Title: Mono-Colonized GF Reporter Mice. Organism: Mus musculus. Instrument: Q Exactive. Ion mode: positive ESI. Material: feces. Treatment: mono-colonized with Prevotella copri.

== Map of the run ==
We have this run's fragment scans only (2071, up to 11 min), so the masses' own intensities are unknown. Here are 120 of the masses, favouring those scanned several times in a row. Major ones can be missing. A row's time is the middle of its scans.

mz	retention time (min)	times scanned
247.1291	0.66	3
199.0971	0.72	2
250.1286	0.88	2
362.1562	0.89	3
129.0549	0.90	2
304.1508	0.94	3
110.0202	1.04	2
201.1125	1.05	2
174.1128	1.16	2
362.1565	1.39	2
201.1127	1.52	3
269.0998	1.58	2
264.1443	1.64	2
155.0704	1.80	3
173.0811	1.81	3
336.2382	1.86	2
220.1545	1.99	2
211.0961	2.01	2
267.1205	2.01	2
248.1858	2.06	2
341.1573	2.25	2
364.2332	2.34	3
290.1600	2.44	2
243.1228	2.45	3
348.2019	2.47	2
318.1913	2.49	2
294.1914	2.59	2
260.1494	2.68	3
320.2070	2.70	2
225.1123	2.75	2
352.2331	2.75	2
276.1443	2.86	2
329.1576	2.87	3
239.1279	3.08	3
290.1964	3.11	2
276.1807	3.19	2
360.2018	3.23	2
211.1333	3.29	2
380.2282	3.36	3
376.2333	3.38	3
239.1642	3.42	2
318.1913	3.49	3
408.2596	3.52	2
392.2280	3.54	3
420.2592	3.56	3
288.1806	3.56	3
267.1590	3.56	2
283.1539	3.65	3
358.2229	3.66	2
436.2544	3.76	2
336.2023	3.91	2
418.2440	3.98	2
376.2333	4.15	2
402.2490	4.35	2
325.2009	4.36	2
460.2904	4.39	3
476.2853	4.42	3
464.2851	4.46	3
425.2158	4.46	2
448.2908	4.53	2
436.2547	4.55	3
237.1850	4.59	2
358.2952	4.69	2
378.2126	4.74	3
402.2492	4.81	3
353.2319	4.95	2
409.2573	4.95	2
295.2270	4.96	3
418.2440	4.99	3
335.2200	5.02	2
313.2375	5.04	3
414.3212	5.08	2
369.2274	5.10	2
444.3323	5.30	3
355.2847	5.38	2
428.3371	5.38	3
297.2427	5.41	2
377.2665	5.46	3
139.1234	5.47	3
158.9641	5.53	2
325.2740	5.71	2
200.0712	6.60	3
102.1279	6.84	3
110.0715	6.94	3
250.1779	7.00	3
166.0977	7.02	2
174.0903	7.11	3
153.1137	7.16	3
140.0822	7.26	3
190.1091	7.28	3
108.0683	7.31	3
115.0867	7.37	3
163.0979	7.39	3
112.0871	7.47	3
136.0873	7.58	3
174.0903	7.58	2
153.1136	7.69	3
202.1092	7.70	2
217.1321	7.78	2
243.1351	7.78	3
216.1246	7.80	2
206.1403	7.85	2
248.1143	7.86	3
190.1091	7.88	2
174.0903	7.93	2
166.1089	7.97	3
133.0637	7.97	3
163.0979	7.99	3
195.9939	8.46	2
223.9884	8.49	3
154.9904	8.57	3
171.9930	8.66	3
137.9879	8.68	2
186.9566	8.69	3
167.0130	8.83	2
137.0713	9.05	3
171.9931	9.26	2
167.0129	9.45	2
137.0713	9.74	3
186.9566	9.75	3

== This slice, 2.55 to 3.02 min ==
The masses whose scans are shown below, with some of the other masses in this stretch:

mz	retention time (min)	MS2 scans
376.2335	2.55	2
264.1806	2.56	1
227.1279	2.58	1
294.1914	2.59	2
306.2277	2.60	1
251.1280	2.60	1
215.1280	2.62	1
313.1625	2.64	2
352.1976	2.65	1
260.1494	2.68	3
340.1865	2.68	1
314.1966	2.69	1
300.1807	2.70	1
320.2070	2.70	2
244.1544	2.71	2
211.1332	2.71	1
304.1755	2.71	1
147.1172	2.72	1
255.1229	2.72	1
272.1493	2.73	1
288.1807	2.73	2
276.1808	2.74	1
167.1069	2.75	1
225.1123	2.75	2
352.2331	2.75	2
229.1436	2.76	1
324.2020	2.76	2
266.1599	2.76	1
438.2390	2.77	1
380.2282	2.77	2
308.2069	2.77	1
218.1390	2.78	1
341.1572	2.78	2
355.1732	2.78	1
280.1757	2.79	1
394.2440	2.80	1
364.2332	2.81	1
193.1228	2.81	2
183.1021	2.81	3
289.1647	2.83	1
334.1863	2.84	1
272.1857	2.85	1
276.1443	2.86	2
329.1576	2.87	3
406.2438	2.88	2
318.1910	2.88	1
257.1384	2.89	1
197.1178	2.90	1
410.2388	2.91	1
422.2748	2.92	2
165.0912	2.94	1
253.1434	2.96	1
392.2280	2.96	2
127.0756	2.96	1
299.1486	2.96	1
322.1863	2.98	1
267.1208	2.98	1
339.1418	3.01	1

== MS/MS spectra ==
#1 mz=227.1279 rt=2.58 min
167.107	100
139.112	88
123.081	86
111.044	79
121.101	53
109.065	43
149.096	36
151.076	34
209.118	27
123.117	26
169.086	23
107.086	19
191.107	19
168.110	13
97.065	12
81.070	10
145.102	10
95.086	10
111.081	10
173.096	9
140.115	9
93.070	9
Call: The ion is C12H19O4+.
Peak formulas, by exact mass:
- 81.070 = C6H9+
- 93.070 = C7H9+
- 95.086 = C7H11+
- 97.065 = C6H9O+
- 107.086 = C8H11+
- 109.065 = C7H9O+
- 111.044 = C6H7O2+
- 111.081 = C7H11O+
- 123.117 = C9H15+
- 139.112 = C9H15O+ (C3H4O3 lost)
- 145.102 = C11H13+
- 149.096 = C10H13O+ (C2H6O3 lost)
- 151.076 = C9H11O2+ (C3H8O2 lost)
- 167.107 = C10H15O2+ (C2H4O2 lost)
- 169.086 = C9H13O3+ (C3H6O lost)
- 173.096 = C12H13O+ (3 H2O lost)
- 191.107 = C12H15O2+ (2 H2O lost)
- 209.118 = C12H17O3+ (H2O lost)

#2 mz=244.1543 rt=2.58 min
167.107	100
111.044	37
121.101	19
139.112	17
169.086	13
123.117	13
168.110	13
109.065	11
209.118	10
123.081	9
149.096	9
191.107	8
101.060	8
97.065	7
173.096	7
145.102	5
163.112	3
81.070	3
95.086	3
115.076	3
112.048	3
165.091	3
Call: The ion is C12H22NO4+.
Peak formulas, by exact mass:
- 97.065 = C6H9O+
- 101.060 = C5H9O2+
- 109.065 = C7H9O+
- 111.044 = C6H7O2+
- 123.117 = C9H15+
- 139.112 = C9H15O+
- 145.102 = C11H13+
- 149.096 = C10H13O+
- 167.107 = C10H15O2+ (C2H7NO2 lost)
- 169.086 = C9H13O3+ (C3H9NO lost)
- 173.096 = C12H13O+
- 191.107 = C12H15O2+ (2 H2O + NH3 lost)
- 209.118 = C12H17O3+ (H2O + NH3 lost)

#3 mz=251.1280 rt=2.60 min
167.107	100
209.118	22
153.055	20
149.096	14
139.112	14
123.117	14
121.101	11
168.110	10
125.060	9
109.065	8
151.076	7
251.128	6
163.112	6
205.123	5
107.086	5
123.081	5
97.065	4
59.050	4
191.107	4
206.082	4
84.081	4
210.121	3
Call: The ion is C14H19O4+.
Peak formulas, by exact mass:
- 59.050 = C3H7O+
- 97.065 = C6H9O+
- 107.086 = C8H11+
- 109.065 = C7H9O+
- 123.117 = C9H15+
- 125.060 = C7H9O2+
- 139.112 = C9H15O+
- 149.096 = C10H13O+
- 151.076 = C9H11O2+
- 153.055 = C8H9O3+ (C6H10O lost)
- 163.112 = C11H15O+ (C3H4O3 lost)
- 167.107 = C10H15O2+ (C4H4O2 lost)
- 191.107 = C12H15O2+ (C2H4O2 lost)
- 205.123 = C13H17O2+ (CH2O2 lost)
- 209.118 = C12H17O3+ (C2H2O lost)
- 251.128 = C14H19O4+ precursor

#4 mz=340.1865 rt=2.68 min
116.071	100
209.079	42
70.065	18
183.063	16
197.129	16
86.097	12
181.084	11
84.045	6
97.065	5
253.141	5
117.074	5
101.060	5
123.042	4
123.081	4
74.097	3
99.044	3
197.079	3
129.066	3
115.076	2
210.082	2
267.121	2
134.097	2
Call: Ion C16H26N3O5+, likely [M+H]+ of C16H25N3O5; structure open.
Possible structures for C16H25N3O5 [M+H]+ (probability):
- 23% CCC(C)C(NC(=O)C1CCC(=O)N1)C(=O)N1CCCC1C(=O)O
- 10% CC(C)CC(NC(=O)C1CCC(=O)N1)C(=O)N1CCCC1C(=O)O
- 67% something else
Peak formulas, by exact mass:
- 70.065 = C4H8N+
- 84.045 = C4H6NO+
- 86.097 = C5H12N+
- 97.065 = C6H9O+
- 101.060 = C5H9O2+
- 116.071 = C5H10NO2+
- 183.063 = C7H9N3O3+•
- 197.129 = C10H17N2O2+

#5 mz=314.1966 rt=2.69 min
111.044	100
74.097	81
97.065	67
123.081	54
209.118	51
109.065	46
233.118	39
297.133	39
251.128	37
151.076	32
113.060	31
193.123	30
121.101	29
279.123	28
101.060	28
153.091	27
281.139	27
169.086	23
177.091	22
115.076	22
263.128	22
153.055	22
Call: The ion is C16H28NO5+.
Peak formulas, by exact mass:
- 97.065 = C6H9O+
- 101.060 = C5H9O2+
- 109.065 = C7H9O+
- 111.044 = C6H7O2+
- 113.060 = C6H9O2+
- 115.076 = C6H11O2+
- 151.076 = C9H11O2+
- 153.055 = C8H9O3+
- 153.091 = C9H13O2+
- 169.086 = C9H13O3+
- 193.123 = C12H17O2+
- 209.118 = C12H17O3+
- 233.118 = C14H17O3+
- 251.128 = C14H19O4+

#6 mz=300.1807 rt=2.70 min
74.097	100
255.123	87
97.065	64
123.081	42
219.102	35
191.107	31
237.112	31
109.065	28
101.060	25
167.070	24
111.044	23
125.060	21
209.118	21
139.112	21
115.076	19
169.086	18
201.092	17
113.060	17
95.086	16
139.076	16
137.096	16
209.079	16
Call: The ion is C15H26NO5+.
Peak formulas, by exact mass:
- 95.086 = C7H11+
- 97.065 = C6H9O+
- 101.060 = C5H9O2+
- 109.065 = C7H9O+
- 111.044 = C6H7O2+
- 113.060 = C6H9O2+
- 115.076 = C6H11O2+
- 125.060 = C7H9O2+
- 139.076 = C8H11O2+
- 139.112 = C9H15O+
- 167.070 = C9H11O3+
- 169.086 = C9H13O3+
- 191.107 = C12H15O2+
- 201.092 = C13H13O2+
- 209.118 = C12H17O3+ (C3H9NO2 lost)
- 219.102 = C13H15O3+
- 237.112 = C13H17O4+
- 255.123 = C13H19O5+ (C2H7N lost)

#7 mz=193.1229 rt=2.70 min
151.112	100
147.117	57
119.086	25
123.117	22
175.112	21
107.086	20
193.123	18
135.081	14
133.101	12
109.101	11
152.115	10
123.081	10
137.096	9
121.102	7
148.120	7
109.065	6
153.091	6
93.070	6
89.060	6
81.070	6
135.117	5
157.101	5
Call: The ion is C12H17O2+.
Peak formulas, by exact mass:
- 81.070 = C6H9+
- 93.070 = C7H9+
- 107.086 = C8H11+ (C4H6O2 lost)
- 109.065 = C7H9O+ (C5H8O lost)
- 109.101 = C8H13+ (C4H4O2 lost)
- 119.086 = C9H11+ (C3H6O2 lost)
- 123.117 = C9H15+ (C3H2O2 lost)
- 133.101 = C10H13+ (C2H4O2 lost)
- 135.081 = C9H11O+ (C3H6O lost)
- 135.117 = C10H15+ (C2H2O2 lost)
- 147.117 = C11H15+ (CH2O2 lost)
- 151.112 = C10H15O+ (C2H2O lost)
- 153.091 = C9H13O2+ (C3H4 lost)
- 157.101 = C12H13+ (2 H2O lost)
- 175.112 = C12H15O+ (H2O lost)
- 193.123 = C12H17O2+ precursor

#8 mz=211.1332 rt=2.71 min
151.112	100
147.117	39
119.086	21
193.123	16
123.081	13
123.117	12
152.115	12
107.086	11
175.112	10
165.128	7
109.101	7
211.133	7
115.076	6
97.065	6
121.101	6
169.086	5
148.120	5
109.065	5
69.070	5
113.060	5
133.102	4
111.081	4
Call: The ion is C12H19O3+.
Peak formulas, by exact mass:
- 69.070 = C5H9+
- 97.065 = C6H9O+
- 107.086 = C8H11+
- 109.065 = C7H9O+
- 109.101 = C8H13+
- 113.060 = C6H9O2+ (C6H10O lost)
- 115.076 = C6H11O2+ (C6H8O lost)
- 119.086 = C9H11+ (C3H8O3 lost)
- 123.117 = C9H15+ (C3H4O3 lost)
- 133.102 = C10H13+ (C2H6O3 lost)
- 147.117 = C11H15+ (CH2O2 + H2O lost)
- 151.112 = C10H15O+ (C2H4O2 lost)
- 165.128 = C11H17O+ (CH2O2 lost)
- 169.086 = C9H13O3+ (C3H6 lost)
- 175.112 = C12H15O+ (2 H2O lost)
- 193.123 = C12H17O2+ (H2O lost)
- 211.133 = C12H19O3+ precursor

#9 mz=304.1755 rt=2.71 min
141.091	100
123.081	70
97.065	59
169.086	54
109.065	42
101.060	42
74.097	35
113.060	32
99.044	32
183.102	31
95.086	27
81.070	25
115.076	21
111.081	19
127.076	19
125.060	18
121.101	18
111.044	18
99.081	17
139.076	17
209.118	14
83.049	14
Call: The ion is C14H26NO6+.
Peak formulas, by exact mass:
- 81.070 = C6H9+
- 83.049 = C5H7O+
- 95.086 = C7H11+
- 97.065 = C6H9O+
- 99.044 = C5H7O2+
- 99.081 = C6H11O+
- 101.060 = C5H9O2+
- 109.065 = C7H9O+
- 111.044 = C6H7O2+
- 111.081 = C7H11O+
- 113.060 = C6H9O2+
- 115.076 = C6H11O2+
- 125.060 = C7H9O2+
- 127.076 = C7H11O2+
- 139.076 = C8H11O2+
- 141.091 = C8H13O2+
- 169.086 = C9H13O3+
- 183.102 = C10H15O3+
- 209.118 = C12H17O3+

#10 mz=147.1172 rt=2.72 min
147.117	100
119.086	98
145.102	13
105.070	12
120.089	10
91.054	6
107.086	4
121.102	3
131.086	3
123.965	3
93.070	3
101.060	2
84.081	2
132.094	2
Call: The ion is C11H15+.
Peak formulas, by exact mass:
- 91.054 = C7H7+ (C4H8 lost)
- 105.070 = C8H9+ (C3H6 lost)
- 107.086 = C8H11+ (C3H4 lost)
- 119.086 = C9H11+ (C2H4 lost)
- 147.117 = C11H15+ precursor

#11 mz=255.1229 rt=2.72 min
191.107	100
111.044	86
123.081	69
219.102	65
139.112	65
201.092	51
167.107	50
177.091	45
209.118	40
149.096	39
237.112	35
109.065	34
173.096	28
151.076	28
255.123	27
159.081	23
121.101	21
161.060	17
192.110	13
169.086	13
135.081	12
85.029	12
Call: The ion is C13H19O5+.
Peak formulas, by exact mass:
- 85.029 = C4H5O2+
- 109.065 = C7H9O+
- 111.044 = C6H7O2+
- 135.081 = C9H11O+
- 139.112 = C9H15O+
- 149.096 = C10H13O+
- 151.076 = C9H11O2+
- 159.081 = C11H11O+
- 161.060 = C10H9O2+
- 167.107 = C10H15O2+ (C3H4O3 lost)
- 169.086 = C9H13O3+ (C4H6O2 lost)
- 173.096 = C12H13O+
- 177.091 = C11H13O2+ (C2H6O3 lost)
- 191.107 = C12H15O2+ (CH2O2 + H2O lost)
- 201.092 = C13H13O2+ (3 H2O lost)
- 209.118 = C12H17O3+ (CH2O2 lost)
- 219.102 = C13H15O3+ (2 H2O lost)
- 237.112 = C13H17O4+ (H2O lost)
- 255.123 = C13H19O5+ precursor

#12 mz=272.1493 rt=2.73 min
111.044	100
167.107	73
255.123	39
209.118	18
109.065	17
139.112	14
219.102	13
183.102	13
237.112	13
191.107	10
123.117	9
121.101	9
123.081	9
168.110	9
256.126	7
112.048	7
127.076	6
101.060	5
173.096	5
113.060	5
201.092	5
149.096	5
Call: Ion C13H22NO5+, likely [M+NH4]+ of C13H18O5; structure open.
Peak formulas, by exact mass:
- 101.060 = C5H9O2+
- 109.065 = C7H9O+
- 111.044 = C6H7O2+
- 113.060 = C6H9O2+
- 123.117 = C9H15+
- 127.076 = C7H11O2+
- 139.112 = C9H15O+
- 149.096 = C10H13O+
- 167.107 = C10H15O2+
- 173.096 = C12H13O+
- 183.102 = C10H15O3+ (C3H7NO2 lost)
- 191.107 = C12H15O2+
- 201.092 = C13H13O2+
- 209.118 = C12H17O3+ (CH5NO2 lost)
- 219.102 = C13H15O3+ (2 H2O + NH3 lost)
- 237.112 = C13H17O4+ (H2O + NH3 lost)
- 255.123 = C13H19O5+ (NH3 lost)

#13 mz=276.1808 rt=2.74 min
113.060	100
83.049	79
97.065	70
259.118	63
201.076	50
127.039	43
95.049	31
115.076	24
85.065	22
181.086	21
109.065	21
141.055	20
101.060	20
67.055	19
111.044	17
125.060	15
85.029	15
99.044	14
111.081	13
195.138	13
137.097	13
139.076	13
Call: Ion C13H26NO5+, likely [M+NH4]+ of C13H22O5; structure open.
Peak formulas, by exact mass:
- 67.055 = C5H7+
- 83.049 = C5H7O+
- 85.029 = C4H5O2+
- 85.065 = C5H9O+
- 95.049 = C6H7O+
- 97.065 = C6H9O+
- 99.044 = C5H7O2+
- 101.060 = C5H9O2+
- 109.065 = C7H9O+
- 111.044 = C6H7O2+
- 111.081 = C7H11O+
- 113.060 = C6H9O2+
- 115.076 = C6H11O2+
- 125.060 = C7H9O2+
- 127.039 = C6H7O3+
- 139.076 = C8H11O2+
- 141.055 = C7H9O3+
- 181.086 = C10H13O3+
- 195.138 = C12H19O2+

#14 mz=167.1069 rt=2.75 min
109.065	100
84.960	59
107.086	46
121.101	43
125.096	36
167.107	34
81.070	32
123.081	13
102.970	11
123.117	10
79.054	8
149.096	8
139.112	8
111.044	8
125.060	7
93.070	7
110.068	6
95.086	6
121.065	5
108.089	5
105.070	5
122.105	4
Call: The ion is C10H15O2+.
Peak formulas, by exact mass:
- 79.054 = C6H7+ (C4H8O2 lost)
- 81.070 = C6H9+ (C4H6O2 lost)
- 93.070 = C7H9+ (C3H6O2 lost)
- 95.086 = C7H11+ (C3H4O2 lost)
- 105.070 = C8H9+ (C2H6O2 lost)
- 107.086 = C8H11+ (C2H4O2 lost)
- 109.065 = C7H9O+ (C3H6O lost)
- 111.044 = C6H7O2+ (C4H8 lost)
- 121.065 = C8H9O+ (C2H6O lost)
- 123.117 = C9H15+ (CO2 lost)
- 125.060 = C7H9O2+ (C3H6 lost)
- 125.096 = C8H13O+ (C2H2O lost)
- 139.112 = C9H15O+ (CO lost)
- 149.096 = C10H13O+ (H2O lost)
- 167.107 = C10H15O2+ precursor

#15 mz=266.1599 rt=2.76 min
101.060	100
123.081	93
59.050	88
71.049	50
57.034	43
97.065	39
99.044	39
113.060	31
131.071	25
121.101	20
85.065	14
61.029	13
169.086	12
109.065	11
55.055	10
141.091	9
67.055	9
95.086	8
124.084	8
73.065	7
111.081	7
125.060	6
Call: Ion C11H24NO6+, likely [M+NH4]+ of C11H20O6; structure open.
Peak formulas, by exact mass:
- 55.055 = C4H7+
- 57.034 = C3H5O+
- 59.050 = C3H7O+
- 61.029 = C2H5O2+
- 67.055 = C5H7+
- 71.049 = C4H7O+
- 73.065 = C4H9O+
- 85.065 = C5H9O+
- 95.086 = C7H11+
- 97.065 = C6H9O+
- 99.044 = C5H7O2+
- 101.060 = C5H9O2+
- 109.065 = C7H9O+
- 111.081 = C7H11O+
- 113.060 = C6H9O2+
- 125.060 = C7H9O2+
- 131.071 = C6H11O3+
- 141.091 = C8H13O2+
- 169.086 = C9H13O3+

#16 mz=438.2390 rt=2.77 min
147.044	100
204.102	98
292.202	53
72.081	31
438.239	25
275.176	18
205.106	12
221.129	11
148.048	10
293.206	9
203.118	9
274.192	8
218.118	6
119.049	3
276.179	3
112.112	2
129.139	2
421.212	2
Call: [M+H]+ of Dicoumaroyl Spermidine (C25H31N3O4); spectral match. O=C(C=Cc1ccc(O)cc1)NCCCCNCCCNC(=O)C=Cc1ccc(O)cc1.
Peak formulas, by exact mass:
- 72.081 = C4H10N+
- 119.049 = C8H7O+ (piece *C=Cc1ccc(O)cc1)
- 129.139 = C7H17N2+
- 147.044 = C9H7O2+ coumaroyl acylium
- 203.118 = C12H15N2O+
- 204.102 = C12H14NO2+ (piece *CCCNC(=O)C=Cc1ccc(O)cc1)
- 221.129 = C12H17N2O2+ (piece *NCCCNC(=O)C=Cc1ccc(O)cc1)
- 274.192 = C16H24N3O+
- 275.176 = C16H23N2O2+
- 292.202 = C16H26N3O2+
- 421.212 = C25H29N2O4+ (NH3 lost)
- 438.239 = C25H32N3O4+ precursor

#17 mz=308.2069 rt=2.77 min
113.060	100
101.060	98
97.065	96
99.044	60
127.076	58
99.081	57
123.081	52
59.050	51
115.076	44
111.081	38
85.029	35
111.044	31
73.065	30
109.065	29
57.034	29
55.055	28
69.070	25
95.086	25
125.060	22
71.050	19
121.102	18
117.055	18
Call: Ion C14H30NO6+, likely [M+NH4]+ of C14H26O6; structure open.
Peak formulas, by exact mass:
- 55.055 = C4H7+
- 57.034 = C3H5O+
- 59.050 = C3H7O+
- 69.070 = C5H9+
- 71.050 = C4H7O+
- 73.065 = C4H9O+
- 85.029 = C4H5O2+
- 95.086 = C7H11+
- 97.065 = C6H9O+
- 99.044 = C5H7O2+
- 99.081 = C6H11O+
- 101.060 = C5H9O2+
- 109.065 = C7H9O+
- 111.044 = C6H7O2+
- 111.081 = C7H11O+
- 113.060 = C6H9O2+
- 115.076 = C6H11O2+
- 117.055 = C5H9O3+
- 125.060 = C7H9O2+
- 127.076 = C7H11O2+

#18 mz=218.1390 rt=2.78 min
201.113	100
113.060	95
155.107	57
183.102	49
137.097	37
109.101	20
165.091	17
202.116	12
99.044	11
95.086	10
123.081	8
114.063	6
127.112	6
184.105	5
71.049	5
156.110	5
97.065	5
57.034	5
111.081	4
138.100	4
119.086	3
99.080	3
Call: The ion is C10H20NO4+.
Peak formulas, by exact mass:
- 57.034 = C3H5O+
- 71.049 = C4H7O+
- 95.086 = C7H11+
- 97.065 = C6H9O+
- 99.044 = C5H7O2+
- 109.101 = C8H13+
- 111.081 = C7H11O+
- 113.060 = C6H9O2+
- 127.112 = C8H15O+ (C2H5NO3 lost)
- 155.107 = C9H15O2+ (CH5NO2 lost)
- 165.091 = C10H13O2+ (2 H2O + NH3 lost)
- 183.102 = C10H15O3+ (H2O + NH3 lost)
- 201.113 = C10H17O4+ (NH3 lost)

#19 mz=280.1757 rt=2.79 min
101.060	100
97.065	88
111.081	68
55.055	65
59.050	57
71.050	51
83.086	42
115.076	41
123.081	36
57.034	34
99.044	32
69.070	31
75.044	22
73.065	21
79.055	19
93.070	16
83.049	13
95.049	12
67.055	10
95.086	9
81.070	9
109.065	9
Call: Ion C12H26NO6+, likely [M+NH4]+ of C12H22O6; structure open.
Peak formulas, by exact mass:
- 55.055 = C4H7+
- 57.034 = C3H5O+
- 59.050 = C3H7O+
- 67.055 = C5H7+
- 69.070 = C5H9+
- 71.050 = C4H7O+
- 73.065 = C4H9O+
- 75.044 = C3H7O2+
- 79.055 = C6H7+
- 81.070 = C6H9+
- 83.049 = C5H7O+
- 83.086 = C6H11+
- 93.070 = C7H9+
- 95.049 = C6H7O+
- 95.086 = C7H11+
- 97.065 = C6H9O+
- 99.044 = C5H7O2+
- 101.060 = C5H9O2+
- 109.065 = C7H9O+
- 111.081 = C7H11O+
- 115.076 = C6H11O2+

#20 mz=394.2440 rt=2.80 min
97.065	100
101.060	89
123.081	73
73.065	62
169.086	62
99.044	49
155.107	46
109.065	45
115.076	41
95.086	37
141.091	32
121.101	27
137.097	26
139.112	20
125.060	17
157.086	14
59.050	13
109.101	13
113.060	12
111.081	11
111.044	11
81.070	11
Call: Ion C18H36NO8+, likely [M+NH4]+ of C18H32O8; structure open.
Peak formulas, by exact mass:
- 59.050 = C3H7O+
- 73.065 = C4H9O+
- 81.070 = C6H9+
- 95.086 = C7H11+
- 97.065 = C6H9O+
- 99.044 = C5H7O2+
- 101.060 = C5H9O2+
- 109.065 = C7H9O+
- 109.101 = C8H13+
- 111.044 = C6H7O2+
- 111.081 = C7H11O+
- 113.060 = C6H9O2+
- 115.076 = C6H11O2+
- 125.060 = C7H9O2+
- 139.112 = C9H15O+
- 141.091 = C8H13O2+
- 155.107 = C9H15O2+
- 157.086 = C8H13O3+
- 169.086 = C9H13O3+

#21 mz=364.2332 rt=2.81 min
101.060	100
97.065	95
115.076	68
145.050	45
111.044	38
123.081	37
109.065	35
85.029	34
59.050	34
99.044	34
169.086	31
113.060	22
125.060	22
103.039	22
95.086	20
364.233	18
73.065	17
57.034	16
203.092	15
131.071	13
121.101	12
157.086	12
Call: Ion C17H34NO7+, likely [M+NH4]+ of C17H30O7; structure open.
Peak formulas, by exact mass:
- 57.034 = C3H5O+
- 59.050 = C3H7O+
- 73.065 = C4H9O+
- 85.029 = C4H5O2+
- 95.086 = C7H11+
- 97.065 = C6H9O+
- 99.044 = C5H7O2+
- 101.060 = C5H9O2+
- 103.039 = C4H7O3+
- 109.065 = C7H9O+
- 111.044 = C6H7O2+
- 113.060 = C6H9O2+
- 115.076 = C6H11O2+
- 125.060 = C7H9O2+
- 131.071 = C6H11O3+
- 145.050 = C6H9O4+
- 157.086 = C8H13O3+
- 169.086 = C9H13O3+
- 203.092 = C9H15O5+
- 364.233 = C17H34NO7+ precursor

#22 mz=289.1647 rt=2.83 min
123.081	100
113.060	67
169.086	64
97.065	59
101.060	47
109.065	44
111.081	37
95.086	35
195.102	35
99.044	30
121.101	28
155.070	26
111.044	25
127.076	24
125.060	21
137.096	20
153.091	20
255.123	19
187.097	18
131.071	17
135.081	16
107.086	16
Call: The ion is C14H25O6+.
Peak formulas, by exact mass:
- 95.086 = C7H11+
- 97.065 = C6H9O+
- 99.044 = C5H7O2+
- 101.060 = C5H9O2+
- 107.086 = C8H11+
- 109.065 = C7H9O+
- 111.044 = C6H7O2+
- 111.081 = C7H11O+
- 113.060 = C6H9O2+
- 125.060 = C7H9O2+
- 127.076 = C7H11O2+
- 131.071 = C6H11O3+
- 135.081 = C9H11O+
- 153.091 = C9H13O2+
- 155.070 = C8H11O3+
- 169.086 = C9H13O3+
- 187.097 = C9H15O4+
- 195.102 = C11H15O3+
- 255.123 = C13H19O5+

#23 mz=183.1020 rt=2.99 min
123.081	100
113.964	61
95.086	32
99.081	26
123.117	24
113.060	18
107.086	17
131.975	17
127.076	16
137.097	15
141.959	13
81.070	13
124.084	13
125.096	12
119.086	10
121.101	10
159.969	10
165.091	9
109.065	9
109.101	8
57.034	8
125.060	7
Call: Ion C10H15O3+, likely [M+H]+ of C10H14O3; structure open.
Peak formulas, by exact mass:
- 57.034 = C3H5O+
- 81.070 = C6H9+
- 95.086 = C7H11+ (C3H4O3 lost)
- 99.081 = C6H11O+ (C4H4O2 lost)
- 107.086 = C8H11+ (C2H4O3 lost)
- 109.065 = C7H9O+ (C3H6O2 lost)
- 109.101 = C8H13+ (C2H2O3 lost)
- 113.060 = C6H9O2+ (C4H6O lost)
- 119.086 = C9H11+ (CH2O2 + H2O lost)
- 125.060 = C7H9O2+ (C3H6O lost)
- 125.096 = C8H13O+ (C2H2O2 lost)
- 127.076 = C7H11O2+ (C3H4O lost)
- 165.091 = C10H13O2+ (H2O lost)

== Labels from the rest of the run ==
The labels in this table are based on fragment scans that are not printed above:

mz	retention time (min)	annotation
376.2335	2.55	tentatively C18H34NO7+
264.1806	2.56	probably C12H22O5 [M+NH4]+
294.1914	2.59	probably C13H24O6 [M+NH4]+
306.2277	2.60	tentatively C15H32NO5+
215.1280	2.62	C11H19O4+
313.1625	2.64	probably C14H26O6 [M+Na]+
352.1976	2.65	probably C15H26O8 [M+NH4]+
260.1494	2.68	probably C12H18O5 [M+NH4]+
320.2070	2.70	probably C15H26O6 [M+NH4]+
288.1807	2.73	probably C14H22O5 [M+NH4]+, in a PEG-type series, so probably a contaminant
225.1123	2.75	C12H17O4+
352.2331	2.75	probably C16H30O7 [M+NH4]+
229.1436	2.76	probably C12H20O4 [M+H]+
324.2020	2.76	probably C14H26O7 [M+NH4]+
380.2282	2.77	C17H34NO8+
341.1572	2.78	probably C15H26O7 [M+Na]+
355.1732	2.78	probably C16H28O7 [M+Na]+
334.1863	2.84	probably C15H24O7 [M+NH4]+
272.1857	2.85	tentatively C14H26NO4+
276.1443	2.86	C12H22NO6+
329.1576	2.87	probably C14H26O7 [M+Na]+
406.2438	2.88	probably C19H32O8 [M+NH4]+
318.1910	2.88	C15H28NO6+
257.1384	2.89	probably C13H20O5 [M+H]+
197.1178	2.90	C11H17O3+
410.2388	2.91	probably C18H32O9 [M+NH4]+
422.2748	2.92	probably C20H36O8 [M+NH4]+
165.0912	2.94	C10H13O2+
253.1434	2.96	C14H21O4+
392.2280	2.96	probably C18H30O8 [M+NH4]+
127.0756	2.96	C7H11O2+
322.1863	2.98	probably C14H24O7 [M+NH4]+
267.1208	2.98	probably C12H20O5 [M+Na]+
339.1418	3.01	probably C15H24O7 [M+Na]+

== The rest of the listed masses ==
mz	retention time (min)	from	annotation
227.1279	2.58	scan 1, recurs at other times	C12H19O4+ (perhaps background, or a peak's tail)
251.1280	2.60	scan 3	C14H19O4+
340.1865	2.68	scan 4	probably C16H25N3O5 [M+H]+
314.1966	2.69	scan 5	C16H28NO5+
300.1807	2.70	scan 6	C15H26NO5+
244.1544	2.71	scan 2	C12H22NO4+, in a PEG-type series, so probably a contaminant
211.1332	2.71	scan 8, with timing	probably [M+H-H2O]+ of the molecule that gives 229.1436 (C12H20O4)
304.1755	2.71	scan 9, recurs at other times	C14H26NO6+ (perhaps background, or a peak's tail)
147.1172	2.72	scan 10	C11H15+
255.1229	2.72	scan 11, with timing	probably [M+H]+ of the molecule that gives 272.1493 (C13H18O5)
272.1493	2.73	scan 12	probably C13H18O5 [M+NH4]+
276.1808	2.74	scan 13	probably C13H22O5 [M+NH4]+
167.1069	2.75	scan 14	C10H15O2+
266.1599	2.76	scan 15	probably C11H20O6 [M+NH4]+
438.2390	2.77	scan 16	putatively Dicoumaroyl Spermidine, C25H31N3O4 [M+H]+
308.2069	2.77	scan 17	probably C14H26O6 [M+NH4]+
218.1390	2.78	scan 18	C10H20NO4+
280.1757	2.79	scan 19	probably C12H22O6 [M+NH4]+
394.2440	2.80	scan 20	probably C18H32O8 [M+NH4]+
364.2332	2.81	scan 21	probably C17H30O7 [M+NH4]+
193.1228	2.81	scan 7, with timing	probably [M+H-2H2O]+ of the molecule that gives 229.1436 (C12H20O4)
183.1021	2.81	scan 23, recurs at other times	probably C10H14O3 [M+H]+ (perhaps background, or a peak's tail)
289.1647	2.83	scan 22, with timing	probably [M+H-H2O]+ of the molecule that gives 324.2020 (C14H26O7)
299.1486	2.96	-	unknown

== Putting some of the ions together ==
- At 2.73 min, 2 masses probably come from one molecule, C13H18O5: 272.1493 [M+NH4]+ and 255.1229 [M+H]+.
- At 2.76 min, 3 masses probably come from one molecule, C12H20O4: 229.1436 [M+H]+, 211.1332 [M+H-H2O]+ and 193.1228 [M+H-2H2O]+.
- At 2.76 min, 2 masses probably come from one molecule, C14H26O7: 324.2020 [M+NH4]+ and 289.1647 [M+H-H2O]+.